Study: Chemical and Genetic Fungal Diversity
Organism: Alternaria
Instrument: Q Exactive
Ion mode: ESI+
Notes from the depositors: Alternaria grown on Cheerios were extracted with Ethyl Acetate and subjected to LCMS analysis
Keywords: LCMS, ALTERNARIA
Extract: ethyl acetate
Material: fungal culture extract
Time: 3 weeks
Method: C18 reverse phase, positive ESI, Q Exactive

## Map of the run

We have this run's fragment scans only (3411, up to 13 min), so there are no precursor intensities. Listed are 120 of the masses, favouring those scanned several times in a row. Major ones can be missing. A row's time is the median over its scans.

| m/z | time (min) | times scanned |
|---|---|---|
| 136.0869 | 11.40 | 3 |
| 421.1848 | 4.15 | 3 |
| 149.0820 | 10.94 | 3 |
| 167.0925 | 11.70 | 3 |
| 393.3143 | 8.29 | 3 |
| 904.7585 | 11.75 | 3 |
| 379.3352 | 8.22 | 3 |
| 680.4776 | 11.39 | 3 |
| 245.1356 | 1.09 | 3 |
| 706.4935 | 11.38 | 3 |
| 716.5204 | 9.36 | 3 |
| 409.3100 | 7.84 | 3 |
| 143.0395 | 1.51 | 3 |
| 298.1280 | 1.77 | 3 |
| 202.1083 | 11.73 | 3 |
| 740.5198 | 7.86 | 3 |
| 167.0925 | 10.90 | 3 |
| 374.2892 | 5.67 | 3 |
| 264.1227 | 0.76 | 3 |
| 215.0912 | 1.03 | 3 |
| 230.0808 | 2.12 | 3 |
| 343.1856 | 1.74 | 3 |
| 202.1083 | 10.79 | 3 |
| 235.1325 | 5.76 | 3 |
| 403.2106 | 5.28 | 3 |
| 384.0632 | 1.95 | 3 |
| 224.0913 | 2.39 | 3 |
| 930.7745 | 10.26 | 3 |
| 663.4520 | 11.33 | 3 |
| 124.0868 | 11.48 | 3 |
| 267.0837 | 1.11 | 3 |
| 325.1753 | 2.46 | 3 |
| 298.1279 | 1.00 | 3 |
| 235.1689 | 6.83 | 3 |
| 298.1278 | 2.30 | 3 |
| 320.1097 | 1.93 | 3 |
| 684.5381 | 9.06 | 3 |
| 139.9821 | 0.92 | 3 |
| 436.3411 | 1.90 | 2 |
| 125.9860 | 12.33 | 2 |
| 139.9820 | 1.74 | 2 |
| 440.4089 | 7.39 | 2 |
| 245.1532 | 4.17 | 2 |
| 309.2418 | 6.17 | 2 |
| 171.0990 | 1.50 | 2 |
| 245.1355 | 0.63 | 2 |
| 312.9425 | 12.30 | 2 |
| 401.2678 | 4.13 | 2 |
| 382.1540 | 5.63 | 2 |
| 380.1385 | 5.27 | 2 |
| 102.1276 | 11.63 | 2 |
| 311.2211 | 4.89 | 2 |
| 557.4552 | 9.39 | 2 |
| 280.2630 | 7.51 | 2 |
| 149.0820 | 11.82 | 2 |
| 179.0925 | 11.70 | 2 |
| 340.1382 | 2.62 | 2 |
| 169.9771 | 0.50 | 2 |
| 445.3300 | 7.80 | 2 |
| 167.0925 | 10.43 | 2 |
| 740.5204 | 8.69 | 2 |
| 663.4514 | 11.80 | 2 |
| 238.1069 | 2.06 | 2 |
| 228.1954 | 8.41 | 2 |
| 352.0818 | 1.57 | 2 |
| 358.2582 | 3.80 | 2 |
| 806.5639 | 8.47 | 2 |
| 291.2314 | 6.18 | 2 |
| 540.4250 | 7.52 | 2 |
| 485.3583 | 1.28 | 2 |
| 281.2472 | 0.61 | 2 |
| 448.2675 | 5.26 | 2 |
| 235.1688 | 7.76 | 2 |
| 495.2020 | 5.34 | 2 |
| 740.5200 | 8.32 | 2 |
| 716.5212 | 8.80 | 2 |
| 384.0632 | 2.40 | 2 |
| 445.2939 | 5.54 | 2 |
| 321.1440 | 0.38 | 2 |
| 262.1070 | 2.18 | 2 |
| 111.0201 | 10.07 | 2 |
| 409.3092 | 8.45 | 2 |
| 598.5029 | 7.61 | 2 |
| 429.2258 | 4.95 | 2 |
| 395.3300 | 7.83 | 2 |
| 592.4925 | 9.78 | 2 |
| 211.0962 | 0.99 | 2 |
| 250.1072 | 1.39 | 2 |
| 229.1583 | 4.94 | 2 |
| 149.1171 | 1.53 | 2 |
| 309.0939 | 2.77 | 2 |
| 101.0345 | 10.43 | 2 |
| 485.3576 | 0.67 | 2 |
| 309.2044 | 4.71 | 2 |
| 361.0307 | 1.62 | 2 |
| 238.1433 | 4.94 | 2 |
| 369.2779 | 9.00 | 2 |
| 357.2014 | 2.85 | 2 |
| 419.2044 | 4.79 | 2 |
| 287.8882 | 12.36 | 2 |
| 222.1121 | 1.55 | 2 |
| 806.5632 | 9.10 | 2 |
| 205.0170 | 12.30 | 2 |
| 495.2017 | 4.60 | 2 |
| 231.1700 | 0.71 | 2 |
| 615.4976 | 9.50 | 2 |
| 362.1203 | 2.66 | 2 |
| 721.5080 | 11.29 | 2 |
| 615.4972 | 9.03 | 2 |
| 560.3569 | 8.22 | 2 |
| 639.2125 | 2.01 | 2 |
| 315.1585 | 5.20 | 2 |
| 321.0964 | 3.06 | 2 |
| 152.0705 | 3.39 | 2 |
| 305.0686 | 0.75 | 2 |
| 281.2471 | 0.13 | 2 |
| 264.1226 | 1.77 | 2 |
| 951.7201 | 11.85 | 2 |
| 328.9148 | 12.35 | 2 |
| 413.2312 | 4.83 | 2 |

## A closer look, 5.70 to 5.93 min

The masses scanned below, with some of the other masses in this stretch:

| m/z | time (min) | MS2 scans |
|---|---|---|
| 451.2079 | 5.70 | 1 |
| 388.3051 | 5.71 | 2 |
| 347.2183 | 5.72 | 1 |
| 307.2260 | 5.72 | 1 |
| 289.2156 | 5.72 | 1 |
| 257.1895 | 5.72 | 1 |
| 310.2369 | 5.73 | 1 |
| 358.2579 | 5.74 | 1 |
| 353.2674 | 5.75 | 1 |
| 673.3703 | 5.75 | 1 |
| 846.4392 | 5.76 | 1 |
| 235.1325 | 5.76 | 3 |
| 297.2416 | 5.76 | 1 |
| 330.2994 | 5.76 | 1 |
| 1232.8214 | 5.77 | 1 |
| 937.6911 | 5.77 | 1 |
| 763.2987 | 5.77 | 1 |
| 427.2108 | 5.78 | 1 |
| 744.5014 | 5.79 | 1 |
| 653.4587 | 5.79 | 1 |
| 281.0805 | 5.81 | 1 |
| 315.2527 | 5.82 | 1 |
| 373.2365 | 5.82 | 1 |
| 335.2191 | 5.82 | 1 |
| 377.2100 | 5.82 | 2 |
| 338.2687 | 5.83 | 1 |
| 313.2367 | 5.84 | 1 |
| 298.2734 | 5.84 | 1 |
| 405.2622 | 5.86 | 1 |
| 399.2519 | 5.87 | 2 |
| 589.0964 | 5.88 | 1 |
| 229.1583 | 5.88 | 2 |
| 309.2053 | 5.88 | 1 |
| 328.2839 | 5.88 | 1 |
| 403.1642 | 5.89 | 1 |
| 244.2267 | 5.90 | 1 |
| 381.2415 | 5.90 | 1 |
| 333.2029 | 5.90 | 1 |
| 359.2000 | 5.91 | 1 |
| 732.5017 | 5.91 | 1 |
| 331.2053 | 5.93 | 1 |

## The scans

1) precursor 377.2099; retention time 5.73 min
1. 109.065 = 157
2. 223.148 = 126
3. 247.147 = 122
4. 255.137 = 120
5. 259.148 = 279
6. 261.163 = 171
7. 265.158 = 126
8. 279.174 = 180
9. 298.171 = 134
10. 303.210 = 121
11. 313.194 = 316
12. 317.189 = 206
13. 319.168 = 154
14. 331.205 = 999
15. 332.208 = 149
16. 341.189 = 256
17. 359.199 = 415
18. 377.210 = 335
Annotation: Likely formula C25H28O3 ([M+H]+, ion C25H29O3+).
Fragment ions: 377.210 C25H29O3+ (precursor); 359.199 C25H27O2+ (loss of H2O); 341.189 C25H25O+ (loss of 2 H2O); 331.205 C24H27O+ (loss of CH2O2); 319.168 C22H23O2+ (loss of C3H6O); 317.189 C23H25O+ (loss of C2H4O2); 313.194 C24H25+ (loss of CH2O2 + H2O); 303.210 C23H27+ (loss of C2H2O3); 298.171 C23H22+•; 279.174 C20H23O+ (loss of C5H6O2); 265.158 C19H21O+ (loss of C6H8O2); 261.163 C20H21+ (loss of C5H8O3); 259.148 C20H19+ (loss of C5H10O3); 255.137 C17H19O2+ (loss of C8H10O); 247.147 C19H19+ (loss of C6H10O3); 223.148 C17H19+ (loss of C8H10O3); 109.065 C7H9O+

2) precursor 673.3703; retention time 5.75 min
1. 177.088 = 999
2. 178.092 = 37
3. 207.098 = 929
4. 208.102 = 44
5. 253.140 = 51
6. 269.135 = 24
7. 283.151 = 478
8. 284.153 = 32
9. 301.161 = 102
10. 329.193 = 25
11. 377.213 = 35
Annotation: Tentative formulas, best first: C39H54NaO8+ 0.39. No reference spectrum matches.

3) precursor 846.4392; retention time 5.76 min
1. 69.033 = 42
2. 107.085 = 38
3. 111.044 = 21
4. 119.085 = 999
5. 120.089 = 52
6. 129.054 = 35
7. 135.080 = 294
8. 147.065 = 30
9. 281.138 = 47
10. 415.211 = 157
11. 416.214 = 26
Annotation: [2M+NH4]+ of C24H30O6; a weak lead is Dimethyldibenzylidene sorbitol, Cc1ccc(C2OC3COC(c4ccc(C)c(C)c4)OC3C(C(O)CO)O2)cc1C or something close to it. This ion alone may not settle the call.
Fragment ions: 415.211 C24H31O6+; 281.138 C15H21O5+; 135.080 C9H11O+; 119.085 C9H11+; 69.033 C4H5O+

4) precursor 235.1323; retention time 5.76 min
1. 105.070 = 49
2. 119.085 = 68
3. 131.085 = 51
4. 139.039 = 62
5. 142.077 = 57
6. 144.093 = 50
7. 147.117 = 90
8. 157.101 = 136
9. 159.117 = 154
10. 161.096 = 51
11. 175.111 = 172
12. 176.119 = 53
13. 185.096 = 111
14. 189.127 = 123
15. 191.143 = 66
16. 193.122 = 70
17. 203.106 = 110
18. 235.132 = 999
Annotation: Ion formula C14H19O3+; adduct and structure open.
Fragment ions: 235.132 C14H19O3+ (precursor); 203.106 C13H15O2+ (loss of CH4O); 193.122 C12H17O2+ (loss of C2H2O); 191.143 C13H19O+ (loss of CO2); 189.127 C13H17O+ (loss of CH2O2); 185.096 C13H13O+; 176.119 C12H16O+•; 175.111 C12H15O+ (loss of C2H4O2); 161.096 C11H13O+ (loss of C3H6O2); 159.117 C12H15+ (loss of C2H4O3); 157.101 C12H13+ (loss of C2H6O3); 147.117 C11H15+ (loss of C3H4O3); 144.093 C11H12+•; 142.077 C11H10+•; 139.039 C7H7O3+ (loss of C7H12); 131.085 C10H11+ (loss of C4H8O3); 119.085 C9H11+ (loss of C5H8O3); 105.070 C8H9+ (loss of C6H10O3)

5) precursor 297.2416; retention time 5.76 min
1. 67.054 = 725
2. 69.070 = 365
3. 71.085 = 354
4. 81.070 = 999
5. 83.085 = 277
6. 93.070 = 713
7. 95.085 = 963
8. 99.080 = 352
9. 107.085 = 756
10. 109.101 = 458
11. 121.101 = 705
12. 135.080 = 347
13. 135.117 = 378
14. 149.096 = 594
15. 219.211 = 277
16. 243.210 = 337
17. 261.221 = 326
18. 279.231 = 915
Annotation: Ion formula C18H33O3+; adduct and structure open. A better scan would help confirm this.
Fragment ions: 279.231 C18H31O2+ (loss of H2O); 261.221 C18H29O+ (loss of 2 H2O); 243.210 C18H27+ (loss of 3 H2O); 219.211 C16H27+ (loss of C2H6O3); 149.096 C10H13O+; 135.117 C10H15+ (loss of C8H18O3); 135.080 C9H11O+; 109.101 C8H13+ (loss of C10H20O3); 107.085 C8H11+ (loss of C10H22O3); 99.080 C6H11O+ (loss of C12H22O2); 95.085 C7H11+; 93.070 C7H9+; 83.085 C6H11+; 81.070 C6H9+; 71.085 C5H11+; 69.070 C5H9+; 67.054 C5H7+

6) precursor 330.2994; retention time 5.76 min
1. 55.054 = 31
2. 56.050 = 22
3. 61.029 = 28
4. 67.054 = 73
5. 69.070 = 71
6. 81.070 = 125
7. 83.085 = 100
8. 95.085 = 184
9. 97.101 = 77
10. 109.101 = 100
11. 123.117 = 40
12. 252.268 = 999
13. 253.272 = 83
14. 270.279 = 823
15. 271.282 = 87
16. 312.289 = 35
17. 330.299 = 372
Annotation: Ion formula C19H40NO3+; adduct and structure open.
Fragment ions: 330.299 C19H40NO3+ (precursor); 270.279 C17H36NO+ (loss of C2H4O2); 252.268 C17H34N+ (loss of C2H6O3); 109.101 C8H13+; 97.101 C7H13+; 95.085 C7H11+; 83.085 C6H11+; 81.070 C6H9+; 69.070 C5H9+; 67.054 C5H7+

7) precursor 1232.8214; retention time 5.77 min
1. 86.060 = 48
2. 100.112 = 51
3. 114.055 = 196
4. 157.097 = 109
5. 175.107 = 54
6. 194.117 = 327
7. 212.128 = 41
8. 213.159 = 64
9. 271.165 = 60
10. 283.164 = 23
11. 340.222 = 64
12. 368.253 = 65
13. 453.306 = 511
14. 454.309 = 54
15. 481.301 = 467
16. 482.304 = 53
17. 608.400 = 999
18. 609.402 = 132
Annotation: Likely formula C31H53N5O7 ([2M+NH4]+, ion C62H110N11O14+). Likely class: Peptidomimetics. This ion alone may not settle the call.
Fragment ions: 368.253 C19H34N3O4+; 340.222 C17H30N3O4+; 271.165 C13H23N2O4+; 213.159 C11H21N2O2+; 212.128 C11H18NO3+; 194.117 C11H16NO2+; 175.107 C7H15N2O3+; 157.097 C7H13N2O2+; 114.055 C5H8NO2+; 100.112 C6H14N+; 86.060 C4H8NO+

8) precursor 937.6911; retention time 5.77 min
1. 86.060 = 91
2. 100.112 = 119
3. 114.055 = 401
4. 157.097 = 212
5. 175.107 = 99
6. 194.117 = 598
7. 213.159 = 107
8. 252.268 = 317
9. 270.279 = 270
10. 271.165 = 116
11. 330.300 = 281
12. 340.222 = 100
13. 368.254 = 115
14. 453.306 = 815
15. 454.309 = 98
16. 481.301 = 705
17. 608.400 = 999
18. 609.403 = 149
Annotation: By mass alone: 157.097 C7H13N2O2+, 114.055 C5H8NO2+, 100.112 C6H14N+, 86.060 C4H8NO+. Formula: undetermined. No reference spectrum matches.

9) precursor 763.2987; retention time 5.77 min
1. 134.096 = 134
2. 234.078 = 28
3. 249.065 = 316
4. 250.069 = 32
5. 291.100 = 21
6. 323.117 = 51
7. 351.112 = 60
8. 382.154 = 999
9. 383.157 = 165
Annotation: Ion formula C48H39N6O4+; adduct and structure open. Likely class: Pyrimidodiazepines.
Fragment ions: 382.154 C24H20N3O2+; 351.112 C23H15N2O2+; 323.117 C22H15N2O+; 249.065 C15H9N2O2+; 134.096 C9H12N+

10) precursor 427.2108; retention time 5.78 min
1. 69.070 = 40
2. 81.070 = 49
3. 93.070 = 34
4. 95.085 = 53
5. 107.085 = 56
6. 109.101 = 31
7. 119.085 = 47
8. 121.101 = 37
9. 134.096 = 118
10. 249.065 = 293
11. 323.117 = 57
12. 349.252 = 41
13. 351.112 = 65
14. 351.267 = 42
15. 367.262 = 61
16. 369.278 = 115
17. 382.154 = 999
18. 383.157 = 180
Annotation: Tentative composition C25H31O6+. A better scan would help confirm this. Some main peaks are unassigned, so the spectrum may be mixed.

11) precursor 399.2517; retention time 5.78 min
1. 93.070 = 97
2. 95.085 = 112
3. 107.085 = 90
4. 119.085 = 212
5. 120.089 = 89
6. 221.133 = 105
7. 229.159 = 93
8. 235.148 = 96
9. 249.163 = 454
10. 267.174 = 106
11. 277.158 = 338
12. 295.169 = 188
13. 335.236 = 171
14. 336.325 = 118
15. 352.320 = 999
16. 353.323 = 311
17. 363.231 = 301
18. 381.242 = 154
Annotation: Tentative composition C25H35O4+.
Fragment ions: 381.242 C25H33O3+ (loss of H2O); 363.231 C25H31O2+ (loss of 2 H2O); 335.236 C24H31O+ (loss of CH2O2 + H2O); 295.169 C20H23O2+ (loss of C5H12O2); 267.174 C19H23O+ (loss of C6H12O3); 249.163 C19H21+ (loss of C6H14O4); 235.148 C18H19+ (loss of C7H16O4); 229.159 C16H21O+ (loss of C9H14O3); 221.133 C17H17+ (loss of C8H18O4); 119.085 C9H11+; 107.085 C8H11+; 95.085 C7H11+; 93.070 C7H9+
Structure candidates, most likely first: CC(=CC=CC(C)CCC=C(C)CC1OC(=O)C(C)=C1O)CCCc1ccoc1 as [M+H]+ (0.21); Bipolaricin A, CC(=CC1CC(C)C2(CCC3(C)CC4C(C)=CC(=O)C4=C(CO)C(O)CC32)O1)CO as [M+H-H2O]+ (0.06); Bipolaricin D, CC(C)=CC1CC(C)C2(CCC3(C)CC4C(C)=CC(=O)C4C(C(=O)O)=CCC32)O1 as [M+H]+ (0.04); other (0.69)

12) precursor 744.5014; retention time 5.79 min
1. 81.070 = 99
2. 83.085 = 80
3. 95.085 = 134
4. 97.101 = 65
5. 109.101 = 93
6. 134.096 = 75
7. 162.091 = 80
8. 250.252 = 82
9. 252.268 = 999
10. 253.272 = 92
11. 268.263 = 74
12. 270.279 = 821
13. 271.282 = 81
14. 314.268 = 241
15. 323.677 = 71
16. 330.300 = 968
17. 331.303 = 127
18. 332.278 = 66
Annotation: By mass alone: 134.096 C9H12N+, 109.101 C8H13+, 97.101 C7H13+, 95.085 C7H11+, 83.085 C6H11+, 81.070 C6H9+. Tentative formulas, best first: C36H75NO12P+ 0.26. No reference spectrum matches.

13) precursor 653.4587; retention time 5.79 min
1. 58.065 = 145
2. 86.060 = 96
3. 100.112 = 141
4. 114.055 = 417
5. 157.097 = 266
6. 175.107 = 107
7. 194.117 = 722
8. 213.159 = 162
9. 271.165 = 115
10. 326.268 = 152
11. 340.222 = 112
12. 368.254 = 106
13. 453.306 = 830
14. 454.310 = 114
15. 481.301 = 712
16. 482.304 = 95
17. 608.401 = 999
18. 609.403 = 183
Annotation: Tentative composition C33H61N6O7+.
Fragment ions: 608.401 C31H54N5O7+ (loss of C2H7N); 481.301 C24H41N4O6+ (loss of C9H20N2O); 453.306 C23H41N4O5+; 368.254 C19H34N3O4+; 340.222 C17H30N3O4+; 326.268 C19H36NO3+; 271.165 C13H23N2O4+; 213.159 C11H21N2O2+; 194.117 C11H16NO2+; 175.107 C7H15N2O3+; 157.097 C7H13N2O2+; 114.055 C5H8NO2+; 100.112 C6H14N+; 86.060 C4H8NO+; 58.065 C3H8N+

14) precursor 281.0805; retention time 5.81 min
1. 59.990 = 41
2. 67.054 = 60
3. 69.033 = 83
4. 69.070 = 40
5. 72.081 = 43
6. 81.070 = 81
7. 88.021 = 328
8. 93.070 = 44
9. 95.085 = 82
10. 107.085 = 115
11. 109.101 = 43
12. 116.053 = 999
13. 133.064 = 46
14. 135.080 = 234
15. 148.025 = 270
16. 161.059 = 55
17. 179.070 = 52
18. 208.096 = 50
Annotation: Likely formula C10H20N2OS3 ([M+H]+, ion C10H21N2OS3+).
Fragment ions: 148.025 C5H10NS2+ (loss of C5H11NOS); 135.080 C9H11O+; 133.064 C9H9O+; 116.053 C5H10NS+ (loss of C5H11NOS2); 109.101 C8H13+ (loss of C2H8N2OS3); 107.085 C8H11+; 95.085 C7H11+ (loss of C3H10N2OS3); 93.070 C7H9+; 88.021 C3H6NS+ (loss of C7H15NOS2); 81.070 C6H9+; 72.081 C4H10N+; 69.070 C5H9+; 69.033 C4H5O+; 67.054 C5H7+; 59.990 CH2NS+
Structure candidates for C10H20N2OS3 [M+H]+, most likely first: S-(diethylcarbamothioylsulfanyl) N,N-diethylcarbamothioate, CCN(CC)C(=O)SSC(=S)N(CC)CC (0.47); other (0.53)

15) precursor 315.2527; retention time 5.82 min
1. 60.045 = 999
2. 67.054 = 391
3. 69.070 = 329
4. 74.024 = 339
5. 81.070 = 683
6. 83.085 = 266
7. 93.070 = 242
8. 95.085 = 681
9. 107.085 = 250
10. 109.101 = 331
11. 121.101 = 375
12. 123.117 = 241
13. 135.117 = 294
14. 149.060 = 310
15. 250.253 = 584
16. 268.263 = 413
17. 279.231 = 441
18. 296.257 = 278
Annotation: Ion formula C18H35O4+; adduct and structure open.
Fragment ions: 279.231 C18H31O2+ (loss of 2 H2O); 135.117 C10H15+; 123.117 C9H15+ (loss of C9H20O4); 109.101 C8H13+; 107.085 C8H11+; 95.085 C7H11+; 93.070 C7H9+; 83.085 C6H11+; 81.070 C6H9+; 69.070 C5H9+; 67.054 C5H7+

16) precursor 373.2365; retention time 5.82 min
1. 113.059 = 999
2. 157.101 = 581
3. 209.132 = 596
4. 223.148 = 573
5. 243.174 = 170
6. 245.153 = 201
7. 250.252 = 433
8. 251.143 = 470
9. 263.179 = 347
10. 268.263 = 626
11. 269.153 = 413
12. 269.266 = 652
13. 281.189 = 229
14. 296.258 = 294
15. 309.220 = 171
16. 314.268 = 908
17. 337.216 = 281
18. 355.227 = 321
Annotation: Ion formula C23H33O4+; adduct and structure open.
Fragment ions: 355.227 C23H31O3+ (loss of H2O); 337.216 C23H29O2+ (loss of 2 H2O); 309.220 C22H29O+ (loss of CH2O2 + H2O); 281.189 C20H25O+ (loss of C3H8O3); 269.153 C18H21O2+ (loss of C5H12O2); 263.179 C20H23+; 245.153 C16H21O2+ (loss of C7H12O2); 243.174 C17H23O+ (loss of C6H10O3); 223.148 C17H19+ (loss of C6H14O4); 209.132 C16H17+ (loss of C7H16O4); 157.101 C12H13+; 113.059 C6H9O2+
Structure candidates for C23H32O4 [M+H]+, most likely first: Prorenoate, CC12CCC(=O)C=C1C1CC1C1C2CCC2(C)C1CCC2(O)CCC(=O)O (0.10); CC1(C)COC2(CCC34OC3(CCC3C4=CCC4(C)C(=O)CCC34)C2)OC1 (0.08); other (0.82)

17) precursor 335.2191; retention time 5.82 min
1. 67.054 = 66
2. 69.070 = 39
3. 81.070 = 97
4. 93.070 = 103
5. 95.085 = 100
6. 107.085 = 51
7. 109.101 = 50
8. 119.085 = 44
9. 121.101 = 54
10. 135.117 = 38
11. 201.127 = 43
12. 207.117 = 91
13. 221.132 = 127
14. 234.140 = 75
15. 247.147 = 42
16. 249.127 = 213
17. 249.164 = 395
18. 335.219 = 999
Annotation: Ion formula C18H32NaO4+; adduct and structure open. A better scan would help confirm this.

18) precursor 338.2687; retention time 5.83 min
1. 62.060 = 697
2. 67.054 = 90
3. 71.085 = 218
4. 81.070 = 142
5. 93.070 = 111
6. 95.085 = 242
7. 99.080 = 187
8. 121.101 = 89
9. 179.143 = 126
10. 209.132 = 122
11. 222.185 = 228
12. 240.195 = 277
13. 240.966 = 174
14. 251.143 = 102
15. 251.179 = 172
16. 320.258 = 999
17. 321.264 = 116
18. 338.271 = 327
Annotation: Likely the lipid NAE 18:3;O (C20H35NO3, [M+H]+).
Fragment ions: 338.271 C20H36NO3+ (precursor); 320.258 C20H34NO2+ (loss of H2O); 240.195 C14H26NO2+ (loss of C6H10O); 222.185 C14H24NO+ (loss of C6H12O2); 179.143 C12H19O+ (loss of C8H17NO2); 99.080 C6H11O+; 95.085 C7H11+; 93.070 C7H9+; 81.070 C6H9+; 71.085 C5H11+; 67.054 C5H7+; 62.060 C2H8NO+

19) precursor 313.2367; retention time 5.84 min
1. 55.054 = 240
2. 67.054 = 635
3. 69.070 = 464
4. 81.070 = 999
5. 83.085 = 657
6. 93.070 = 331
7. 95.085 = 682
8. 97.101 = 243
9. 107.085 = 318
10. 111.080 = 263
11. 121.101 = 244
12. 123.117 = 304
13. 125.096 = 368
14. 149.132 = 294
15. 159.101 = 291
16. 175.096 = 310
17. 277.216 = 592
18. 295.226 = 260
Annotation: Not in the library, but it fragments like FA 18:2;O offset by +15.9949 = +O. Ion C18H33O4+, neutral C18H32O4. Likely change: an extra oxygen (hydroxylated or oxidized form). The formula is firmer than the structure.
Fragment ions: 295.226 C18H31O3+ (loss of H2O); 277.216 C18H29O2+ (loss of 2 H2O); 149.132 C11H17+ (loss of C7H16O4); 125.096 C8H13O+ (loss of C10H20O3); 123.117 C9H15+ (loss of C9H18O4); 111.080 C7H11O+; 107.085 C8H11+; 97.101 C7H13+; 95.085 C7H11+; 93.070 C7H9+; 83.085 C6H11+; 81.070 C6H9+; 69.070 C5H9+; 67.054 C5H7+; 55.054 C4H7+

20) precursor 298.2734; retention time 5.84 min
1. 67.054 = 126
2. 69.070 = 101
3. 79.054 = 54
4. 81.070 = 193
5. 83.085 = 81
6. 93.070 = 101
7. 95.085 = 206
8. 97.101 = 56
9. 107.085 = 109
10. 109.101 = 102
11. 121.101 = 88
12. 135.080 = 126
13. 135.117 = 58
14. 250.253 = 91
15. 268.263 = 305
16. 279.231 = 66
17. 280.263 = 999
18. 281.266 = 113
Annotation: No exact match. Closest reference: SPB 17:1;O2 ([M+H]+ 286.2741), shifted by +12.0000 (+C). Likely C18H35NO2, observed as [M+H]+. The link is tentative.
Fragment ions: 280.263 C18H34NO+ (loss of H2O); 268.263 C17H34NO+ (loss of CH2O); 250.253 C17H32N+ (loss of CH4O2); 135.117 C10H15+; 109.101 C8H13+ (loss of C10H23NO2); 107.085 C8H11+; 97.101 C7H13+; 95.085 C7H11+; 93.070 C7H9+; 83.085 C6H11+; 81.070 C6H9+; 79.054 C6H7+; 69.070 C5H9+; 67.054 C5H7+

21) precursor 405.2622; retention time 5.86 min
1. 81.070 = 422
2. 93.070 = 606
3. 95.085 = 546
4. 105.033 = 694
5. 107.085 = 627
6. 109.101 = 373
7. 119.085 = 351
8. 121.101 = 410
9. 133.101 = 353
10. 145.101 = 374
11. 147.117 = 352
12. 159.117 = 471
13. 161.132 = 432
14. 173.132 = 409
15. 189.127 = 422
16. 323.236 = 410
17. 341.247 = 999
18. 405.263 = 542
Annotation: Likely formula C24H36O5 ([M+H]+, ion C24H37O5+).
Fragment ions: 405.263 C24H37O5+ (precursor); 341.247 C23H33O2+ (loss of CH2O2 + H2O); 323.236 C23H31O+; 189.127 C13H17O+; 173.132 C13H17+; 161.132 C12H17+; 159.117 C12H15+; 147.117 C11H15+; 145.101 C11H13+; 133.101 C10H13+; 119.085 C9H11+; 109.101 C8H13+; 107.085 C8H11+; 105.033 C7H5O+; 95.085 C7H11+; 93.070 C7H9+; 81.070 C6H9+

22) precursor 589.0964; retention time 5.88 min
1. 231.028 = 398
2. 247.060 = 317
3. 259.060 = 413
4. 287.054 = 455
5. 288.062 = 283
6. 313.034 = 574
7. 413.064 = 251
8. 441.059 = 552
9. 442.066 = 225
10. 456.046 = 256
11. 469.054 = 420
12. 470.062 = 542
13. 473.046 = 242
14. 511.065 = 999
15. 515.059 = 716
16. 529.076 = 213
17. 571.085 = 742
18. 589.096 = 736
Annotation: Ion formula C30H21O13+; adduct and structure open. Likely class: Naphthopyrans.
Fragment ions: 589.096 C30H21O13+ (precursor); 571.085 C30H19O12+ (loss of H2O); 529.076 C28H17O11+ (loss of C2H4O2); 515.059 C27H15O11+ (loss of C3H6O2); 511.065 C28H15O10+ (loss of C2H6O3); 470.062 C26H14O9+•; 441.059 C25H13O8+ (loss of C5H8O5); 413.064 C24H13O7+ (loss of C6H8O6); 313.034 C16H9O7+; 288.062 C15H12O6+•; 287.054 C15H11O6+; 259.060 C14H11O5+; 247.060 C13H11O5+; 231.028 C12H7O5+

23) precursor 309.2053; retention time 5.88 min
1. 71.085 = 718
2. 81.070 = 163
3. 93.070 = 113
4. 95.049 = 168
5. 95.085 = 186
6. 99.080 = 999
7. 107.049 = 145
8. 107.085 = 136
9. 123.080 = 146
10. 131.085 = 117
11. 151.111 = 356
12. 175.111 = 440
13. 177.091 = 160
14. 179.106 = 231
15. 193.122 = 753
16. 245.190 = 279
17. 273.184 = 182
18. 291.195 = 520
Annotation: A weak lead: FA 18:4;O2, C18H28O4, [M+H]+.
Fragment ions: 291.195 C18H27O3+ (loss of H2O); 273.184 C18H25O2+ (loss of 2 H2O); 245.190 C17H25O+ (loss of CH2O2 + H2O); 193.122 C12H17O2+ (loss of C6H12O2); 179.106 C11H15O2+ (loss of C7H14O2); 177.091 C11H13O2+ (loss of C7H16O2); 175.111 C12H15O+ (loss of C6H14O3); 151.111 C10H15O+ (loss of C8H14O3); 131.085 C10H11+ (loss of C8H18O4); 123.080 C8H11O+ (loss of C10H18O3); 107.085 C8H11+; 107.049 C7H7O+; 99.080 C6H11O+; 95.085 C7H11+; 95.049 C6H7O+; 93.070 C7H9+; 81.070 C6H9+; 71.085 C5H11+

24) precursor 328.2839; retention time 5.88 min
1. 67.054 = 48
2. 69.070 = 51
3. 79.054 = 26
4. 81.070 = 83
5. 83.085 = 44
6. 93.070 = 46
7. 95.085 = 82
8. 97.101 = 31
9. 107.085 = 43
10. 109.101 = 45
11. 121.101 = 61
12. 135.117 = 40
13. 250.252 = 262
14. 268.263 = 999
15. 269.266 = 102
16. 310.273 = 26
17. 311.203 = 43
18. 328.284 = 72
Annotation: Ion formula C19H38NO3+; adduct and structure open.
Fragment ions: 328.284 C19H38NO3+ (precursor); 268.263 C17H34NO+ (loss of C2H4O2); 250.252 C17H32N+ (loss of C2H6O3); 135.117 C10H15+; 109.101 C8H13+; 107.085 C8H11+; 95.085 C7H11+; 93.070 C7H9+; 83.085 C6H11+; 81.070 C6H9+; 69.070 C5H9+; 67.054 C5H7+

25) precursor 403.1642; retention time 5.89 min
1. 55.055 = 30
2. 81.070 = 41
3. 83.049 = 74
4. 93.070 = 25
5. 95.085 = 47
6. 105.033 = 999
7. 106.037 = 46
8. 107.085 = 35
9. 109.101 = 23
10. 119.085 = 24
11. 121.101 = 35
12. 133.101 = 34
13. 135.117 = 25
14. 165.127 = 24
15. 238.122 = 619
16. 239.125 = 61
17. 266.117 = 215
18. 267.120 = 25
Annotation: Likely formula C24H22N2O4 ([M+H]+, ion C24H23N2O4+).
Fragment ions: 266.117 C17H16NO2+ (loss of C7H7NO2); 238.122 C16H16NO+ (loss of C8H7NO3); 105.033 C7H5O+; 95.085 C7H11+; 83.049 C5H7O+; 81.070 C6H9+

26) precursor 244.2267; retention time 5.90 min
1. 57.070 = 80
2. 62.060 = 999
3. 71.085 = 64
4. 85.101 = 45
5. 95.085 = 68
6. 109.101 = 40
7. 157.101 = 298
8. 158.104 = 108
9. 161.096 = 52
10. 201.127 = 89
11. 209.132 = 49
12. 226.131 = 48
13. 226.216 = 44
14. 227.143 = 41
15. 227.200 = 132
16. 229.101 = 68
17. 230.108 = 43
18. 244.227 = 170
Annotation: Level 3: NAE 12:0 | C14H29NO2 | [M+H]+.
Fragment ions: 244.227 C14H30NO2+ (precursor); 227.200 C14H27O2+ (loss of NH3); 226.216 C14H28NO+ (loss of H2O); 95.085 C7H11+; 85.101 C6H13+ (loss of C8H17NO2); 71.085 C5H11+ (loss of C9H19NO2); 62.060 C2H8NO+ (loss of C12H22O); 57.070 C4H9+ (loss of C10H21NO2)

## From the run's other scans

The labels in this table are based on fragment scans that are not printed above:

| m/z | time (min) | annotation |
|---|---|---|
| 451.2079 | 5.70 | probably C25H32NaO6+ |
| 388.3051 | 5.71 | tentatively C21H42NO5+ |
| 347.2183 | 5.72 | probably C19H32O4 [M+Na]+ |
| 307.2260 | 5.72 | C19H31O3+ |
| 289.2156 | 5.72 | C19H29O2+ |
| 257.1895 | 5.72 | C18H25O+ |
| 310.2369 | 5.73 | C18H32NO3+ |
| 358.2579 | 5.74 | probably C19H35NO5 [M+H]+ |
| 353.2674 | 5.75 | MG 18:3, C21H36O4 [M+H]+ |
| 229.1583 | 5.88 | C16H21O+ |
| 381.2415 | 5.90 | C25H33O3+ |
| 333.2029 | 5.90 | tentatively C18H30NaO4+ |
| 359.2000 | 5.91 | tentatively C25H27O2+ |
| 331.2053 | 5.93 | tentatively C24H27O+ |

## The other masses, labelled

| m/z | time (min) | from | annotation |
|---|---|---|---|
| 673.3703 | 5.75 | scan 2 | unlabelled |
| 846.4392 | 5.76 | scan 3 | tentatively Dimethyldibenzylidene sorbitol or an isomer, C24H30O6 [2M+NH4]+ |
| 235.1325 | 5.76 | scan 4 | C14H19O3+ |
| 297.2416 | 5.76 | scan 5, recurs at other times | probably C18H33O3+ (perhaps background, or a peak's tail) |
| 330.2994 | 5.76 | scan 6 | C19H40NO3+ |
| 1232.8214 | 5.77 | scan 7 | probably C31H53N5O7 [2M+NH4]+ |
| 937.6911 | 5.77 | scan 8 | unlabelled |
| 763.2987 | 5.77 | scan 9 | C48H39N6O4+ |
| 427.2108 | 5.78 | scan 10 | tentatively C25H31O6+ (the spectrum may be mixed) |
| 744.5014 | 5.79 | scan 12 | unlabelled |
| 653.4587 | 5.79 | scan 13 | tentatively C33H61N6O7+ |
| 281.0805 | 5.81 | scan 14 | probably C10H20N2OS3 [M+H]+ |
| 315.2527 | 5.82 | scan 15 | C18H35O4+ |
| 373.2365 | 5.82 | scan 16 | C23H33O4+ |
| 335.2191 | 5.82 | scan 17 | probably C18H32NaO4+ |
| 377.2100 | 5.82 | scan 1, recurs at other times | probably C25H28O3 [M+H]+ (perhaps background, or a peak's tail) |
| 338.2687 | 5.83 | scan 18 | likely NAE 18:3;O, C20H35NO3 [M+H]+ |
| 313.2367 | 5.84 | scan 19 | C18H33O4+ |
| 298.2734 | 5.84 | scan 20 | probably C18H35NO2 [M+H]+ |
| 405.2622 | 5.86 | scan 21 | probably C24H36O5 [M+H]+ |
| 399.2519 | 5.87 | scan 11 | tentatively C25H35O4+ |
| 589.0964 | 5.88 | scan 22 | C30H21O13+ |
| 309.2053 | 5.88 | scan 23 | tentatively FA 18:4;O2, C18H28O4 [M+H]+ |
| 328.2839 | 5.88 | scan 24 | C19H38NO3+ |
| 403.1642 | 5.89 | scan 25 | probably C24H22N2O4 [M+H]+ |
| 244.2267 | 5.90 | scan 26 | NAE 12:0, C14H29NO2 [M+H]+ |
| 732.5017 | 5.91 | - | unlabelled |